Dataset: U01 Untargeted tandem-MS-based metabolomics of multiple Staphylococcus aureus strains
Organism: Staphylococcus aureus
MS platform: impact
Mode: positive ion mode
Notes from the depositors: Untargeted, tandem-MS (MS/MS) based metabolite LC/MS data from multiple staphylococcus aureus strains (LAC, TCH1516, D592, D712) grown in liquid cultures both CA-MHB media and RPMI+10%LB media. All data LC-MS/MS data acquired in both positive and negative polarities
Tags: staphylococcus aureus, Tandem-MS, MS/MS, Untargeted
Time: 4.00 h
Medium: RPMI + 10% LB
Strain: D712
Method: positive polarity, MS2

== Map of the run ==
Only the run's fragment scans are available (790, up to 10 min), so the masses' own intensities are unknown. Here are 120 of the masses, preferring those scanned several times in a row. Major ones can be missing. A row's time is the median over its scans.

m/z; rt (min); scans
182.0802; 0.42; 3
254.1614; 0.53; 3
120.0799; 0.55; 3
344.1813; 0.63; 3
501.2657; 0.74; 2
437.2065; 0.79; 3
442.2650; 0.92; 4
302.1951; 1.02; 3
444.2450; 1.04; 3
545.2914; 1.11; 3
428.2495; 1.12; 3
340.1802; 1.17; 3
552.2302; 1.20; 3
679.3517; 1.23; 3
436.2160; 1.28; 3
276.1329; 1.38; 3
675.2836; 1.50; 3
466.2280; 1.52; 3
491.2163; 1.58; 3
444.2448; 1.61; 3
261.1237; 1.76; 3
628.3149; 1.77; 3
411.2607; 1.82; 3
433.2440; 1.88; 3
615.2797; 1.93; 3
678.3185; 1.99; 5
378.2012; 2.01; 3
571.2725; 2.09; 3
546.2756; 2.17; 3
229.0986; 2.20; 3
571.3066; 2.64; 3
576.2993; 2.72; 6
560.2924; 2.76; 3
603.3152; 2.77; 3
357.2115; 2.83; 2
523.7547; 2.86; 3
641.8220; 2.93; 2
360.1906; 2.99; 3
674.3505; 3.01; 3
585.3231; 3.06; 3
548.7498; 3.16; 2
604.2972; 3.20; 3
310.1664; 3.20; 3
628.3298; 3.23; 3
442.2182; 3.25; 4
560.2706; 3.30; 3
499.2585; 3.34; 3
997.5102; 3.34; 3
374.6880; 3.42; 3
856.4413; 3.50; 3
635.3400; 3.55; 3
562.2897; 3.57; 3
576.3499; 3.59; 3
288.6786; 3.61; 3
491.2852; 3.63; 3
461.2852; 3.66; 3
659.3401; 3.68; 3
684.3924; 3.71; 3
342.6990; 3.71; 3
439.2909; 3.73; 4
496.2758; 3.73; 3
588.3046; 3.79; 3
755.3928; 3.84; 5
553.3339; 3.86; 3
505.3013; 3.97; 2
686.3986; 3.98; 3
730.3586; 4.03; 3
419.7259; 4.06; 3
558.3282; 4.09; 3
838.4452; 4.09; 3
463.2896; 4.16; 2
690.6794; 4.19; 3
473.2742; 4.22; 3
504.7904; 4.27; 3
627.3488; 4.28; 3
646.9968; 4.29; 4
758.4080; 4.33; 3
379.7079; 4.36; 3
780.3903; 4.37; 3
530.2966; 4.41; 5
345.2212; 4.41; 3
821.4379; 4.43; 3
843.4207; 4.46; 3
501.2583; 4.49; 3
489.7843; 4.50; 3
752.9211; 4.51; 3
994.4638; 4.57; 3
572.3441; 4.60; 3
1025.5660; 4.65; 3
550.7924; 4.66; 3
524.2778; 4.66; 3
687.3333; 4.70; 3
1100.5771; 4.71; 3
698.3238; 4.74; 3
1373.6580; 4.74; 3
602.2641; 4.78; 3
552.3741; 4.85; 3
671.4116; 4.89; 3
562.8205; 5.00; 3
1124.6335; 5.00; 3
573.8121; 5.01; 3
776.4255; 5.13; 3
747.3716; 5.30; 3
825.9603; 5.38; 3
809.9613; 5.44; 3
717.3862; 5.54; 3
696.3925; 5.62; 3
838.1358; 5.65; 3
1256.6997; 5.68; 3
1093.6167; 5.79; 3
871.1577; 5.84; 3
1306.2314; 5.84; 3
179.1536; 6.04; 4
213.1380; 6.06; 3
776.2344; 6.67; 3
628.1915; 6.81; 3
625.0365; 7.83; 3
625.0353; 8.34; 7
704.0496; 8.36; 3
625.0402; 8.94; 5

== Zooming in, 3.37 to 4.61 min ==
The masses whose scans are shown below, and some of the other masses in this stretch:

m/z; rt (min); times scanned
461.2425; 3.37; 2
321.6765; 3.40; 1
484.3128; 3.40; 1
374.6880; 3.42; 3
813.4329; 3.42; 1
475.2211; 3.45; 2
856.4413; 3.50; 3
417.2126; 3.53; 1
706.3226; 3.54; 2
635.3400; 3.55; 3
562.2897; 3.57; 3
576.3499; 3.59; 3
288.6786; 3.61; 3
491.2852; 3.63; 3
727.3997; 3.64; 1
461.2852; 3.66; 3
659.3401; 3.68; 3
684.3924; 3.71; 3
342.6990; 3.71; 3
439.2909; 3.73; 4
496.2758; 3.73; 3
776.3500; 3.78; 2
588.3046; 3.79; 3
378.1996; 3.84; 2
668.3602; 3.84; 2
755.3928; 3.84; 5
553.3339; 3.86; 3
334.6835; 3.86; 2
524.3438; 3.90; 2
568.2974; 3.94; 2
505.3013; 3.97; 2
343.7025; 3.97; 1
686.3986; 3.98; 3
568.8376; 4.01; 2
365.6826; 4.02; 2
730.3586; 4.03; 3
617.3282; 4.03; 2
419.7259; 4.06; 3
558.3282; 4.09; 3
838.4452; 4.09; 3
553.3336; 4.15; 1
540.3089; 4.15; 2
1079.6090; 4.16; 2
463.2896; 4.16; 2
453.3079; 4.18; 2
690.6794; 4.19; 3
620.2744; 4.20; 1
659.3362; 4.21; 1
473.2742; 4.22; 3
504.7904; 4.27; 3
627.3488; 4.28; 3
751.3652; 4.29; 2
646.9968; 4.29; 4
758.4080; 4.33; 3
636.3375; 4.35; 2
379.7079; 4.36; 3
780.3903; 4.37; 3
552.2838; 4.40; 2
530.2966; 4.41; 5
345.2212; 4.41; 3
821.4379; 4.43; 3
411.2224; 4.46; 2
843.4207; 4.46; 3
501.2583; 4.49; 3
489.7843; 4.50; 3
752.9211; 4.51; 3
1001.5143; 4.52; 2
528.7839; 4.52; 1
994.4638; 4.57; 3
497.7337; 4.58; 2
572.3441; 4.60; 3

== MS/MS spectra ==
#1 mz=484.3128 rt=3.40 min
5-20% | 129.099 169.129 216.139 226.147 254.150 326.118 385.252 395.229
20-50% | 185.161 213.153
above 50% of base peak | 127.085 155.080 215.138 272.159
Ion C23H42N5O6+, likely [M+H]+ of C23H41N5O6; structure open. Likely class: Polypeptides.
Peak formulas, by exact mass: 395.229: C19H31N4O5+ (loss of C4H11NO) | 272.159: C12H22N3O4+ | 215.138: C10H19N2O3+ | 155.080: C7H11N2O2+
Structure candidates for C23H41N5O6 [M+H]+, most likely first: CC(C)CC(NC(=O)C(N)C(C)C)C(=O)NCC(=O)N1CCCC1C(=O)NC(C(=O)O)C(C)C (0.21) | CCC(C)C(NC(=O)C(N)C(C)C)C(=O)NCC(=O)N1CCCC1C(=O)NC(C(=O)O)C(C)C (in silico) (0.06) | CCC(C)C(N)C(=O)NC(C(=O)NCC(=O)N1CCCC1C(=O)NC(C(=O)O)C(C)C)C(C)C (in silico) (0.03) | not listed (0.70)

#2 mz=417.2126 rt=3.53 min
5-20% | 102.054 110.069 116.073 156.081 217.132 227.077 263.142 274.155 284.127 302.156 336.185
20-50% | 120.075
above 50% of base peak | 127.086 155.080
Tentative composition C21H29N4O5+.
Peak formulas, by exact mass: 284.127: C17H18NO3+ | 274.155: C15H20N3O2+ | 263.142: C19H19O+ | 227.077: C8H11N4O4+ | 217.132: C13H17N2O+ | 155.080: C7H11N2O2+ | 127.086: C6H11N2O+ | 120.075: C3H10N3O2+ | 110.069: C5H8N3+ | 102.054: C4H8NO2+
Structure candidates for C21H28N4O5 [M+H]+, most likely first: NC(Cc1ccccc1)C(=O)N1CCCC1C(=O)NCC(=O)N1CCCC1C(=O)O (0.06) | NCC(=O)N1CCCC1C(=O)NC(Cc1ccccc1)C(=O)N1CCCC1C(=O)O (in silico) (0.05) | CC=C(NC(=O)C(C)N)C(=O)NC(Cc1ccccc1)C(=O)N1CCCC1C(=O)O (in silico) (0.05) | not listed (0.84)

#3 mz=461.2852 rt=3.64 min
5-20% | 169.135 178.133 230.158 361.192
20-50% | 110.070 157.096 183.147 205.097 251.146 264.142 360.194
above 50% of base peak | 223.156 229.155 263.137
No formula scored well. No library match.

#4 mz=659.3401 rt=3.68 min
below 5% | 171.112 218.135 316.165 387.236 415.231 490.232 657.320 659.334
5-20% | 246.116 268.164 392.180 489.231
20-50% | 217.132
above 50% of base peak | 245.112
[M+H]+ of C32H46N6O9; probably CC(NC(=O)C(N)C(C)C)C(=O)N1CCCC1C(=O)NC(Cc1ccccc1)C(=O)N1CCCC1C(=O)NC(CCC(=O)O)C(=O)O or a near isomer.
Peak formulas, by exact mass: 659.334: precursor | 392.180: C19H26N3O6+ | 268.164: C13H22N3O3+ | 217.132: C13H17N2O+

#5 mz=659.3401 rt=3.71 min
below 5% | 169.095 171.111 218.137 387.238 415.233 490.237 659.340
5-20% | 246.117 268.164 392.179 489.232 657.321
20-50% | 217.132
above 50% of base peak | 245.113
[M+H]+ of C32H46N6O9; probably CC(NC(=O)C(N)C(C)C)C(=O)N1CCCC1C(=O)NC(Cc1ccccc1)C(=O)N1CCCC1C(=O)NC(CCC(=O)O)C(=O)O or a near isomer. Likely class: Carboxylic acids and derivatives.
Peak formulas, by exact mass: 659.340: precursor | 392.179: C19H26N3O6+ | 268.164: C13H22N3O3+ | 217.132: C13H17N2O+

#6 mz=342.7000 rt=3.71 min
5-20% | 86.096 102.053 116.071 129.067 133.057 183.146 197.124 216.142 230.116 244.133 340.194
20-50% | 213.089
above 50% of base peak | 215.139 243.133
By mass alone: 116.071 C5H10NO2+, 102.053 C4H8NO2+, 86.096 C5H12N+. No formula scored well. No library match.

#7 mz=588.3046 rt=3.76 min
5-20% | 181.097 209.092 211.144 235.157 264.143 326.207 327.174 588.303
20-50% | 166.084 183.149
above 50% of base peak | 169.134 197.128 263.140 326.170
[M+H]+ of C29H41N5O8; probably CC(C)C(NC(=O)C1CCCN1)C(=O)NC(CCC(=O)O)C(=O)N1CCCC1C(=O)NC(Cc1ccccc1)C(=O)O or a near isomer.
Peak formulas, by exact mass: 588.303: precursor | 326.170: C15H24N3O5+ | 263.140: C19H19O+ | 211.144: C11H19N2O2+ | 209.092: C10H13N2O3+ | 197.128: C10H17N2O2+ | 183.149: C10H19N2O+ | 181.097: C9H13N2O2+ | 169.134: C9H17N2O+

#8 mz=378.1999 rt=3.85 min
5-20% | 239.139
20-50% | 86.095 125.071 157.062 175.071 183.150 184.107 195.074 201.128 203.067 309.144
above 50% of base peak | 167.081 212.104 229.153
Reads as magnesium adduct ion (MgC18H30N2O5+).

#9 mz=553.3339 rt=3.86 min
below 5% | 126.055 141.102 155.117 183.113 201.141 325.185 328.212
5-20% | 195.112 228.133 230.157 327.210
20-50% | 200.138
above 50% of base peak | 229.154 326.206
[M+H]+ of C26H44N6O7; a weak lead is CCC(C)C(NC(=O)C(N)CC(N)=O)C(=O)N1CCCC1C(=O)N1CCCC1C(=O)NC(CC(C)C)C(=O)O or something close to it.
Peak formulas, by exact mass: 326.206: C16H28N3O4+ | 229.154: C11H21N2O3+ | 228.133: C10H18N3O3+ | 200.138: C9H18N3O2+ | 195.112: C10H15N2O2+ | 183.113: C9H15N2O2+ | 155.117: C8H15N2O+

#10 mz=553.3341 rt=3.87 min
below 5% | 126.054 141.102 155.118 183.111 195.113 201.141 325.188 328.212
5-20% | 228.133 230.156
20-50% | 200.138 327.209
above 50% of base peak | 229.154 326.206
[M+H]+ of C26H44N6O7; a weak lead is CCC(C)C(NC(=O)C(N)CC(N)=O)C(=O)N1CCCC1C(=O)N1CCCC1C(=O)NC(CC(C)C)C(=O)O or something close to it.
Peak formulas, by exact mass: 326.206: C16H28N3O4+ | 229.154: C11H21N2O3+ | 228.133: C10H18N3O3+ | 200.138: C9H18N3O2+ | 195.113: C10H15N2O2+ | 183.111: C9H15N2O2+

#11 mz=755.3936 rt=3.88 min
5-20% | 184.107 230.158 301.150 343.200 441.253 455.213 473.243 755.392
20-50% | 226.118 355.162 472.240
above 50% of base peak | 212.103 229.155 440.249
Ion C33H55N8O12+, likely [M+H]+ of C33H54N8O12; structure open.
Peak formulas, by exact mass: 755.392: precursor | 229.155: C11H21N2O3+ | 226.118: C10H16N3O3+ | 212.103: C9H14N3O3+ | 184.107: C8H14N3O2+

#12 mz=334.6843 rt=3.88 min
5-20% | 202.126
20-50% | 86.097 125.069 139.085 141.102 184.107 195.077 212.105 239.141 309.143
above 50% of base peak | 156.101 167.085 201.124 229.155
By mass alone: 86.097 C5H12N+. Commonly read as 86.097 (leucine or isoleucine immonium), though other structures fit. No formula scored well. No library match.

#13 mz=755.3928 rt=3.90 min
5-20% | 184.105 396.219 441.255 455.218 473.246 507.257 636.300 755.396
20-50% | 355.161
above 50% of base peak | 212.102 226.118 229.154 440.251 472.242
Ion C33H55N8O12+, likely [M+H]+ of C33H54N8O12; structure open.
Peak formulas, by exact mass: 755.396: precursor | 229.154: C11H21N2O3+ | 226.118: C10H16N3O3+ | 212.102: C9H14N3O3+

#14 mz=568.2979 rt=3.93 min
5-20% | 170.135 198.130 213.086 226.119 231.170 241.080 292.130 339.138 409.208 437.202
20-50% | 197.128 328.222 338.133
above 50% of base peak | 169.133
Ion C26H42N5O9+, likely [M+H]+ of C26H41N5O9; structure open.
Peak formulas, by exact mass: 338.133: C15H20N3O6+ | 328.222: C16H30N3O4+ | 241.080: C10H13N2O5+ | 231.170: C11H23N2O3+ | 213.086: C9H13N2O4+ | 197.128: C10H17N2O2+ | 169.133: C9H17N2O+

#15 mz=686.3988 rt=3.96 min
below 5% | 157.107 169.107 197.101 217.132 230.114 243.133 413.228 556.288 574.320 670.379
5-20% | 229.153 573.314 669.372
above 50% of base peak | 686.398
[M+H]+ of C33H51N9O7; a weak lead is CCC(C)C(NC(=O)C1CCCN1C(=O)C(Cc1ccccc1)NC(=O)C1CCCN1C(=O)CNC(=O)C(N)CCCNC(=N)N)C(=O)O or something close to it.
Peak formulas, by exact mass: 686.398: precursor | 669.372: C33H49N8O7+ (loss of NH3) | 229.153: C11H21N2O3+ | 217.132: C13H17N2O+ | 169.107: C7H13N4O+ | 157.107: C6H13N4O+

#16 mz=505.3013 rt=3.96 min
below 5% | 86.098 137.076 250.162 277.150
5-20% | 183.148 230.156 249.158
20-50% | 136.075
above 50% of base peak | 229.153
[M+H]+ of C26H40N4O6; a weak lead is CCC(C)C(NC(=O)C1CCCN1C(=O)C(NC(=O)C(N)Cc1ccc(O)cc1)C(C)CC)C(=O)O or something close to it. Likely class: Polypeptides.
Peak formulas, by exact mass: 249.158: C14H21N2O2+ | 229.153: C11H21N2O3+ | 183.148: C10H19N2O+ | 136.075: C8H10NO+
Structure candidates for C26H40N4O6 [M+H]+, most likely first: CCC(C)C(NC(=O)C1CCCN1C(=O)C(NC(=O)C(N)Cc1ccc(O)cc1)C(C)CC)C(=O)O (0.38) | CCC(C)C(NC(=O)C1CCCN1C(=O)C(CC(C)C)NC(=O)C(N)Cc1ccc(O)cc1)C(=O)O (in silico) (0.03) | CCC(C)C(NC(=O)C(N)Cc1ccc(O)cc1)C(=O)N1CCCC1C(=O)NC(CC(C)C)C(=O)O (in silico) (0.03) | not listed (0.56)

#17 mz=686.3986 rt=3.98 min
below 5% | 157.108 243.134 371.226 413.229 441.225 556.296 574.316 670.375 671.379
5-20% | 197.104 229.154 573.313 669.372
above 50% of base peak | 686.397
[M+H]+ of C33H51N9O7; a weak lead is CCC(C)C(NC(=O)C1CCCN1C(=O)C(Cc1ccccc1)NC(=O)C1CCCN1C(=O)CNC(=O)C(N)CCCNC(=N)N)C(=O)O or something close to it.
Peak formulas, by exact mass: 686.397: precursor | 669.372: C33H49N8O7+ (loss of NH3) | 229.154: C11H21N2O3+ | 157.108: C6H13N4O+

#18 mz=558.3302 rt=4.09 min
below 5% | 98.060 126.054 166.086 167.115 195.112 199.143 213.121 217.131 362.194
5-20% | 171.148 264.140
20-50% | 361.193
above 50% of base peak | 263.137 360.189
[M+H]+ of C29H43N5O6; probably CC(C)C(N)C(=O)NC(C(=O)N1CCCC1C(=O)N1CCCC1C(=O)NC(Cc1ccccc1)C(=O)O)C(C)C or a near isomer.
Peak formulas, by exact mass: 360.189: C19H26N3O4+ | 263.137: C14H19N2O3+ | 195.112: C10H15N2O2+ | 171.148: C9H19N2O+

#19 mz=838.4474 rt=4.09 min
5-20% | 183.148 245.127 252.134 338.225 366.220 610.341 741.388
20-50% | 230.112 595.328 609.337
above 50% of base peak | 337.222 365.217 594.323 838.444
[M+H]+ of C41H59N9O10; a weak lead is CCC(C)C(NC(=O)C1CCCN1C(=O)CNC(=O)C1CCCN1C(=O)C(Cc1ccccc1)NC(=O)C1CCCN1)C(=O)N1CCCC1C(=O)NC(CC(N)=O)C(=O)O or something close to it.
Peak formulas, by exact mass: 838.444: precursor | 741.388: C36H53N8O9+ (loss of C5H7NO) | 252.134: C12H18N3O3+ | 183.148: C10H19N2O+

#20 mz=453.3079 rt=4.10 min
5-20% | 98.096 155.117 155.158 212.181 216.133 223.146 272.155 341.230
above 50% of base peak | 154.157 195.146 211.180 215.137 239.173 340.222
Ion C23H41N4O5+, likely [M+H]+ of C23H40N4O5; structure open.
Peak formulas, by exact mass: 340.222: C17H30N3O4+ | 239.173: C13H23N2O2+ | 223.146: C17H19+ | 216.133: C9H18N3O3+ | 215.137: C10H19N2O3+ | 211.180: C12H23N2O+ | 195.146: C6H19N4O3+ | 155.117: C8H15N2O+ | 154.157: C10H20N+ | 98.096: C6H12N+

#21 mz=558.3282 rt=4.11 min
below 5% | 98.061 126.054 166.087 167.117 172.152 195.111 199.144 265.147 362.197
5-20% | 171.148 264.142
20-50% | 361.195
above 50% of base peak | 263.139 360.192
[M+H]+ of C29H43N5O6; probably CC(C)C(N)C(=O)NC(C(=O)N1CCCC1C(=O)N1CCCC1C(=O)NC(Cc1ccccc1)C(=O)O)C(C)C or a near isomer. Likely class: Polypeptides.
Peak formulas, by exact mass: 360.192: C19H26N3O4+ | 263.139: C14H19N2O3+ | 195.111: C10H15N2O2+ | 171.148: C9H19N2O+ | 126.054: C6H8NO2+

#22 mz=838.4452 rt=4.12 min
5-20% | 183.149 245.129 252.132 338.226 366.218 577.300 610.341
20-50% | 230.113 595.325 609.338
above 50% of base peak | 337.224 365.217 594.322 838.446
[M+H]+ of C41H59N9O10; a weak lead is CCC(C)C(NC(=O)C1CCCN1C(=O)CNC(=O)C1CCCN1C(=O)C(Cc1ccccc1)NC(=O)C1CCCN1)C(=O)N1CCCC1C(=O)NC(CC(N)=O)C(=O)O or something close to it. Likely class: Peptidomimetics.
Peak formulas, by exact mass: 838.446: precursor | 183.149: C10H19N2O+

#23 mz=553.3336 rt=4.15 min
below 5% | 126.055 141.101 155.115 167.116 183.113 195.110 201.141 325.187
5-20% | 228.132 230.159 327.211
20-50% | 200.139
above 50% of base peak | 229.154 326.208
[M+H]+ of C26H44N6O7; a weak lead is CCC(C)C(NC(=O)C(N)CC(N)=O)C(=O)N1CCCC1C(=O)N1CCCC1C(=O)NC(CC(C)C)C(=O)O or something close to it.
Peak formulas, by exact mass: 229.154: C11H21N2O3+ | 228.132: C10H18N3O3+ | 200.139: C9H18N3O2+ | 183.113: C9H15N2O2+ | 126.055: C6H8NO2+

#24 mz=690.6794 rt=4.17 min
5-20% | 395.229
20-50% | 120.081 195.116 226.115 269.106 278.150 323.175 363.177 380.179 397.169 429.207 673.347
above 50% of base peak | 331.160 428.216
By mass alone: 120.081 C8H10N+. Commonly read as 120.081 (phenylalanine immonium), though other structures fit. No formula scored well. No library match.

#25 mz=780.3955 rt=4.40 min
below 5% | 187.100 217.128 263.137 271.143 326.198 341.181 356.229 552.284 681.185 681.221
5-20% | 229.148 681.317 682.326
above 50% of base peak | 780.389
Tentative composition C37H55N7NaO10+. This ion alone may not settle the call.
Peak formulas, by exact mass: 780.389: precursor | 326.198: C18H24N5O+ | 217.128: C8H17N4O3+

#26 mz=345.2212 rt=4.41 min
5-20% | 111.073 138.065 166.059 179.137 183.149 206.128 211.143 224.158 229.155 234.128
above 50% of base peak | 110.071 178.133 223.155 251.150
Reads as magnesium adduct ion (MgC13H34N2O5Na+).

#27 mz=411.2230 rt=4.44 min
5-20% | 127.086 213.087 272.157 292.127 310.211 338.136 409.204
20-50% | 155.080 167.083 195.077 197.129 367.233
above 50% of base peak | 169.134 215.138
Mass differences fit CO2 to 367.233. No formula scored well. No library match.

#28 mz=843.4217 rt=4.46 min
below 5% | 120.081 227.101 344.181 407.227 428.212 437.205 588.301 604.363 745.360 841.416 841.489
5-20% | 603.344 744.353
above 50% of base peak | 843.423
Ion C38H60N8NaO12+, likely [M+Na]+ of C38H60N8O12; structure open. This ion alone may not settle the call.
Peak formulas, by exact mass: 120.081: C8H10N+

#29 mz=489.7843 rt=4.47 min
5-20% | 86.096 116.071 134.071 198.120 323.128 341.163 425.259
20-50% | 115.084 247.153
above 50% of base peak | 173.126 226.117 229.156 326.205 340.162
By mass alone: 116.071 C5H10NO2+, 86.096 C5H12N+. Commonly read as 86.096 (leucine or isoleucine immonium), though other structures fit. No formula scored well. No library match.

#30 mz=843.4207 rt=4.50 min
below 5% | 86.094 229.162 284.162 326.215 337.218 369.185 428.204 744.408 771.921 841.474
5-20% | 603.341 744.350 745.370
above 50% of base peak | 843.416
Ion C38H60N8NaO12+, likely [M+Na]+ of C38H60N8O12; structure open. This ion alone may not settle the call.
Peak formulas, by exact mass: 843.416: precursor | 229.162: C8H22N4NaO2+

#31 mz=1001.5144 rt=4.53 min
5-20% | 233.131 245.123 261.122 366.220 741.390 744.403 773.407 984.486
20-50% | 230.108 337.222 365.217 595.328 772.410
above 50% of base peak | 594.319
[M+H]+ of C50H68N10O12; a weak lead is CCC(C)C(NC(=O)C1CCCN1C(=O)CNC(=O)C1CCCN1C(=O)C(Cc1ccccc1)NC(=O)C1CCCN1C(=O)C(N)Cc1ccc(O)cc1)C(=O)N1CCCC1C(=O)NC(CC(N)=O)C(=O)O or something close to it. Likely class: Carboxylic acids and derivatives.
Peak formulas, by exact mass: 984.486: C50H66N9O12+ (loss of NH3) | 261.122: C14H17N2O3+ | 233.131: C18H17+
Structure candidates for C50H68N10O12 [M+H]+, most likely first: CCC(C)C(NC(=O)C1CCCN1C(=O)CNC(=O)C1CCCN1C(=O)C(Cc1ccccc1)NC(=O)C1CCCN1C(=O)C(N)Cc1ccc(O)cc1)C(=O)N1CCCC1C(=O)NC(CC(N)=O)C(=O)O (0.38) | not listed (0.62)

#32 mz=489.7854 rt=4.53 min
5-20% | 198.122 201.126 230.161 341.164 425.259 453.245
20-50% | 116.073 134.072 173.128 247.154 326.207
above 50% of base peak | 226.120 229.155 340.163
No formula scored well. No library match.

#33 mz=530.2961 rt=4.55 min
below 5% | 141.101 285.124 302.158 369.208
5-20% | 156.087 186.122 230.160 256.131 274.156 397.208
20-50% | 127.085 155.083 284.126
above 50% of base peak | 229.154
[M+H]+ of C27H39N5O6; a weak lead is CCC(C)C(NC(=O)C1CCCN1C(=O)C(Cc1ccccc1)NC(=O)C1CCCN1C(=O)CN)C(=O)O or something close to it.
Peak formulas, by exact mass: 284.126: C17H18NO3+ | 274.156: C20H20N+ | 256.131: C16H18NO2+ | 229.154: C11H21N2O3+ | 186.122: C8H16N3O2+ | 141.101: C7H13N2O+ | 127.085: C6H11N2O+
Structure candidates for C27H39N5O6 [M+H]+, most likely first: CCC(C)C(NC(=O)C1CCCN1C(=O)C(Cc1ccccc1)NC(=O)C1CCCN1C(=O)CN)C(=O)O (0.29) | CC(C)CC(NC(=O)C1CCCN1C(=O)C(Cc1ccccc1)NC(=O)C1CCCN1C(=O)CN)C(=O)O (0.17) | not listed (0.54)

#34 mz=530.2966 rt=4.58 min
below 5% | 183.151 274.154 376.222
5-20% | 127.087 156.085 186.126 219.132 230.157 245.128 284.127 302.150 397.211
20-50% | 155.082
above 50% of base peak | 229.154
[M+H]+ of C27H39N5O6; a weak lead is CCC(C)C(NC(=O)C1CCCN1C(=O)C(Cc1ccccc1)NC(=O)C1CCCN1C(=O)CN)C(=O)O or something close to it.
Peak formulas, by exact mass: 397.211: C23H29N2O4+ | 302.150: C16H20N3O3+ | 284.127: C17H18NO3+ | 245.128: C14H17N2O2+ | 229.154: C11H21N2O3+ | 219.132: C9H19N2O4+ | 186.126: C13H16N+ | 155.082: C7H11N2O2+ | 127.087: C6H11N2O+
Structure candidates for C27H39N5O6 [M+H]+, most likely first: CCC(C)C(NC(=O)C1CCCN1C(=O)C(Cc1ccccc1)NC(=O)C1CCCN1C(=O)CN)C(=O)O (0.29) | CC(C)CC(NC(=O)C1CCCN1C(=O)C(Cc1ccccc1)NC(=O)C1CCCN1C(=O)CN)C(=O)O (0.17) | not listed (0.54)

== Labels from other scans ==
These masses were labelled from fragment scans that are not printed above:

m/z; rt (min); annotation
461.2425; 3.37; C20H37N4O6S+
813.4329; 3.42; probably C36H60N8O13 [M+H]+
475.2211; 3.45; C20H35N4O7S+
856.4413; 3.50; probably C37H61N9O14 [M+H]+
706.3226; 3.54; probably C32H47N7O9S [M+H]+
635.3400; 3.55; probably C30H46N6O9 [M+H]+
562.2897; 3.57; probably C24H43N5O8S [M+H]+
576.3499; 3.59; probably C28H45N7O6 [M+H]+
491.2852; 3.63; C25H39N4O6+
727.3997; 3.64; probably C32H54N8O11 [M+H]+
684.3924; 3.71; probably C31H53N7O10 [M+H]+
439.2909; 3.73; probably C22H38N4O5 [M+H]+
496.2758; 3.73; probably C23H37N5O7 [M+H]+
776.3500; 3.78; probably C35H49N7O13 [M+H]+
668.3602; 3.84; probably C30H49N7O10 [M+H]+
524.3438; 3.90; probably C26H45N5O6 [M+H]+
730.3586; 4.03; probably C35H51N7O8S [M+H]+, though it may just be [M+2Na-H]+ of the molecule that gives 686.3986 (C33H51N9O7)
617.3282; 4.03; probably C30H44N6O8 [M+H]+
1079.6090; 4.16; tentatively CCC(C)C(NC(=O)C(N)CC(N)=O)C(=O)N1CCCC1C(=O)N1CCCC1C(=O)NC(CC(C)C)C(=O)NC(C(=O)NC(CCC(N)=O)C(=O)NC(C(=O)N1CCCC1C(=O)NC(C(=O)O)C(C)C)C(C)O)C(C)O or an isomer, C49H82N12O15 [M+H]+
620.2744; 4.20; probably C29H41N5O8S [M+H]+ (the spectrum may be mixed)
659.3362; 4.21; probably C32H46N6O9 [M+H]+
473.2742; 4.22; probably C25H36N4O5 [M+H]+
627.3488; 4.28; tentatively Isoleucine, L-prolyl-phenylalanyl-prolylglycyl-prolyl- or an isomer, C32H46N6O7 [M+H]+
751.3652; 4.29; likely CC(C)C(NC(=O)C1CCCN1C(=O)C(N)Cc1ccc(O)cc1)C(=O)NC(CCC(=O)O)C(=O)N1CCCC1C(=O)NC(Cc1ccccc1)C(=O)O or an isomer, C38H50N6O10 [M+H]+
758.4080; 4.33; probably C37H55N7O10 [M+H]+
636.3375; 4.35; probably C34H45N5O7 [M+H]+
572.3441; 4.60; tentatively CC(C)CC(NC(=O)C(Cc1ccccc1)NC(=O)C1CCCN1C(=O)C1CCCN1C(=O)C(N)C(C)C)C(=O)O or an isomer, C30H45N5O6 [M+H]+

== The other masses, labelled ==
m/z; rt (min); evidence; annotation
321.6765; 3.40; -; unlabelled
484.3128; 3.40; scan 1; probably C23H41N5O6 [M+H]+
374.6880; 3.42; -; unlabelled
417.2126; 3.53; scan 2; tentatively C21H29N4O5+
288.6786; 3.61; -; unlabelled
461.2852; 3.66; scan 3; unlabelled
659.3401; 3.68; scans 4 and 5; likely CC(NC(=O)C(N)C(C)C)C(=O)N1CCCC1C(=O)NC(Cc1ccccc1)C(=O)N1CCCC1C(=O)NC(CCC(=O)O)C(=O)O or an isomer, C32H46N6O9 [M+H]+
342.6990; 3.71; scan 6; unlabelled
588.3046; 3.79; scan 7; likely CC(C)C(NC(=O)C1CCCN1)C(=O)NC(CCC(=O)O)C(=O)N1CCCC1C(=O)NC(Cc1ccccc1)C(=O)O or an isomer, C29H41N5O8 [M+H]+
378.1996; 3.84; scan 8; probably a magnesium adduct ion
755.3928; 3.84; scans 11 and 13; probably C33H54N8O12 [M+H]+
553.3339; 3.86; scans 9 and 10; tentatively CCC(C)C(NC(=O)C(N)CC(N)=O)C(=O)N1CCCC1C(=O)N1CCCC1C(=O)NC(CC(C)C)C(=O)O or an isomer, C26H44N6O7 [M+H]+
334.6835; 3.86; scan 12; unlabelled
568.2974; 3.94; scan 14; probably C26H41N5O9 [M+H]+
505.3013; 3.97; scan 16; tentatively CCC(C)C(NC(=O)C1CCCN1C(=O)C(NC(=O)C(N)Cc1ccc(O)cc1)C(C)CC)C(=O)O or an isomer, C26H40N4O6 [M+H]+
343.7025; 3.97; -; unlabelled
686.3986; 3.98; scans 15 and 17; tentatively CCC(C)C(NC(=O)C1CCCN1C(=O)C(Cc1ccccc1)NC(=O)C1CCCN1C(=O)CNC(=O)C(N)CCCNC(=N)N)C(=O)O or an isomer, C33H51N9O7 [M+H]+
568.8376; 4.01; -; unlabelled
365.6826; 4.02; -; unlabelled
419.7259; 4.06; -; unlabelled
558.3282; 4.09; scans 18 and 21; likely CC(C)C(N)C(=O)NC(C(=O)N1CCCC1C(=O)N1CCCC1C(=O)NC(Cc1ccccc1)C(=O)O)C(C)C or an isomer, C29H43N5O6 [M+H]+
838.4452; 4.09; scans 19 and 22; tentatively CCC(C)C(NC(=O)C1CCCN1C(=O)CNC(=O)C1CCCN1C(=O)C(Cc1ccccc1)NC(=O)C1CCCN1)C(=O)N1CCCC1C(=O)NC(CC(N)=O)C(=O)O or an isomer, C41H59N9O10 [M+H]+
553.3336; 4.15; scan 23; tentatively CCC(C)C(NC(=O)C(N)CC(N)=O)C(=O)N1CCCC1C(=O)N1CCCC1C(=O)NC(CC(C)C)C(=O)O or an isomer, C26H44N6O7 [M+H]+
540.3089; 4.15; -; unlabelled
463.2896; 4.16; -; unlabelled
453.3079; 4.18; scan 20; probably C23H40N4O5 [M+H]+
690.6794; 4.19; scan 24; unlabelled
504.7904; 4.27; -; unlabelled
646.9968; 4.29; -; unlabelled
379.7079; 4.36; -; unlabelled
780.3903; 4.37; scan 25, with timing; probably [M+Na]+ of the molecule that gives 758.4080 (C37H55N7O10)
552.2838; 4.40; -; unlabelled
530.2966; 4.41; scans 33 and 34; tentatively CCC(C)C(NC(=O)C1CCCN1C(=O)C(Cc1ccccc1)NC(=O)C1CCCN1C(=O)CN)C(=O)O or an isomer, C27H39N5O6 [M+H]+
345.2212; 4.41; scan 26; probably a magnesium adduct ion
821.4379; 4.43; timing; probably [M+H]+ of the molecule that gives 843.4207 (C38H60N8O12)
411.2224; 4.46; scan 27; unlabelled
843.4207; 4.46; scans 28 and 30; probably C38H60N8O12 [M+Na]+
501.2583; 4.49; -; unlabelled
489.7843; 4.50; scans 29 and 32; unlabelled
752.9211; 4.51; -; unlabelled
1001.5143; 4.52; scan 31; tentatively CCC(C)C(NC(=O)C1CCCN1C(=O)CNC(=O)C1CCCN1C(=O)C(Cc1ccccc1)NC(=O)C1CCCN1C(=O)C(N)Cc1ccc(O)cc1)C(=O)N1CCCC1C(=O)NC(CC(N)=O)C(=O)O or an isomer, C50H68N10O12 [M+H]+
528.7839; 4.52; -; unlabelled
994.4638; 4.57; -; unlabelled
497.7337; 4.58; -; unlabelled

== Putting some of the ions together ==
- At 4.33 min, 2 masses probably come from one molecule, C37H55N7O10: 758.4080 [M+H]+ and 780.3903 [M+Na]+.
- At 4.46 min, 2 masses probably come from one molecule, C38H60N8O12: 843.4207 [M+Na]+ and 821.4379 [M+H]+.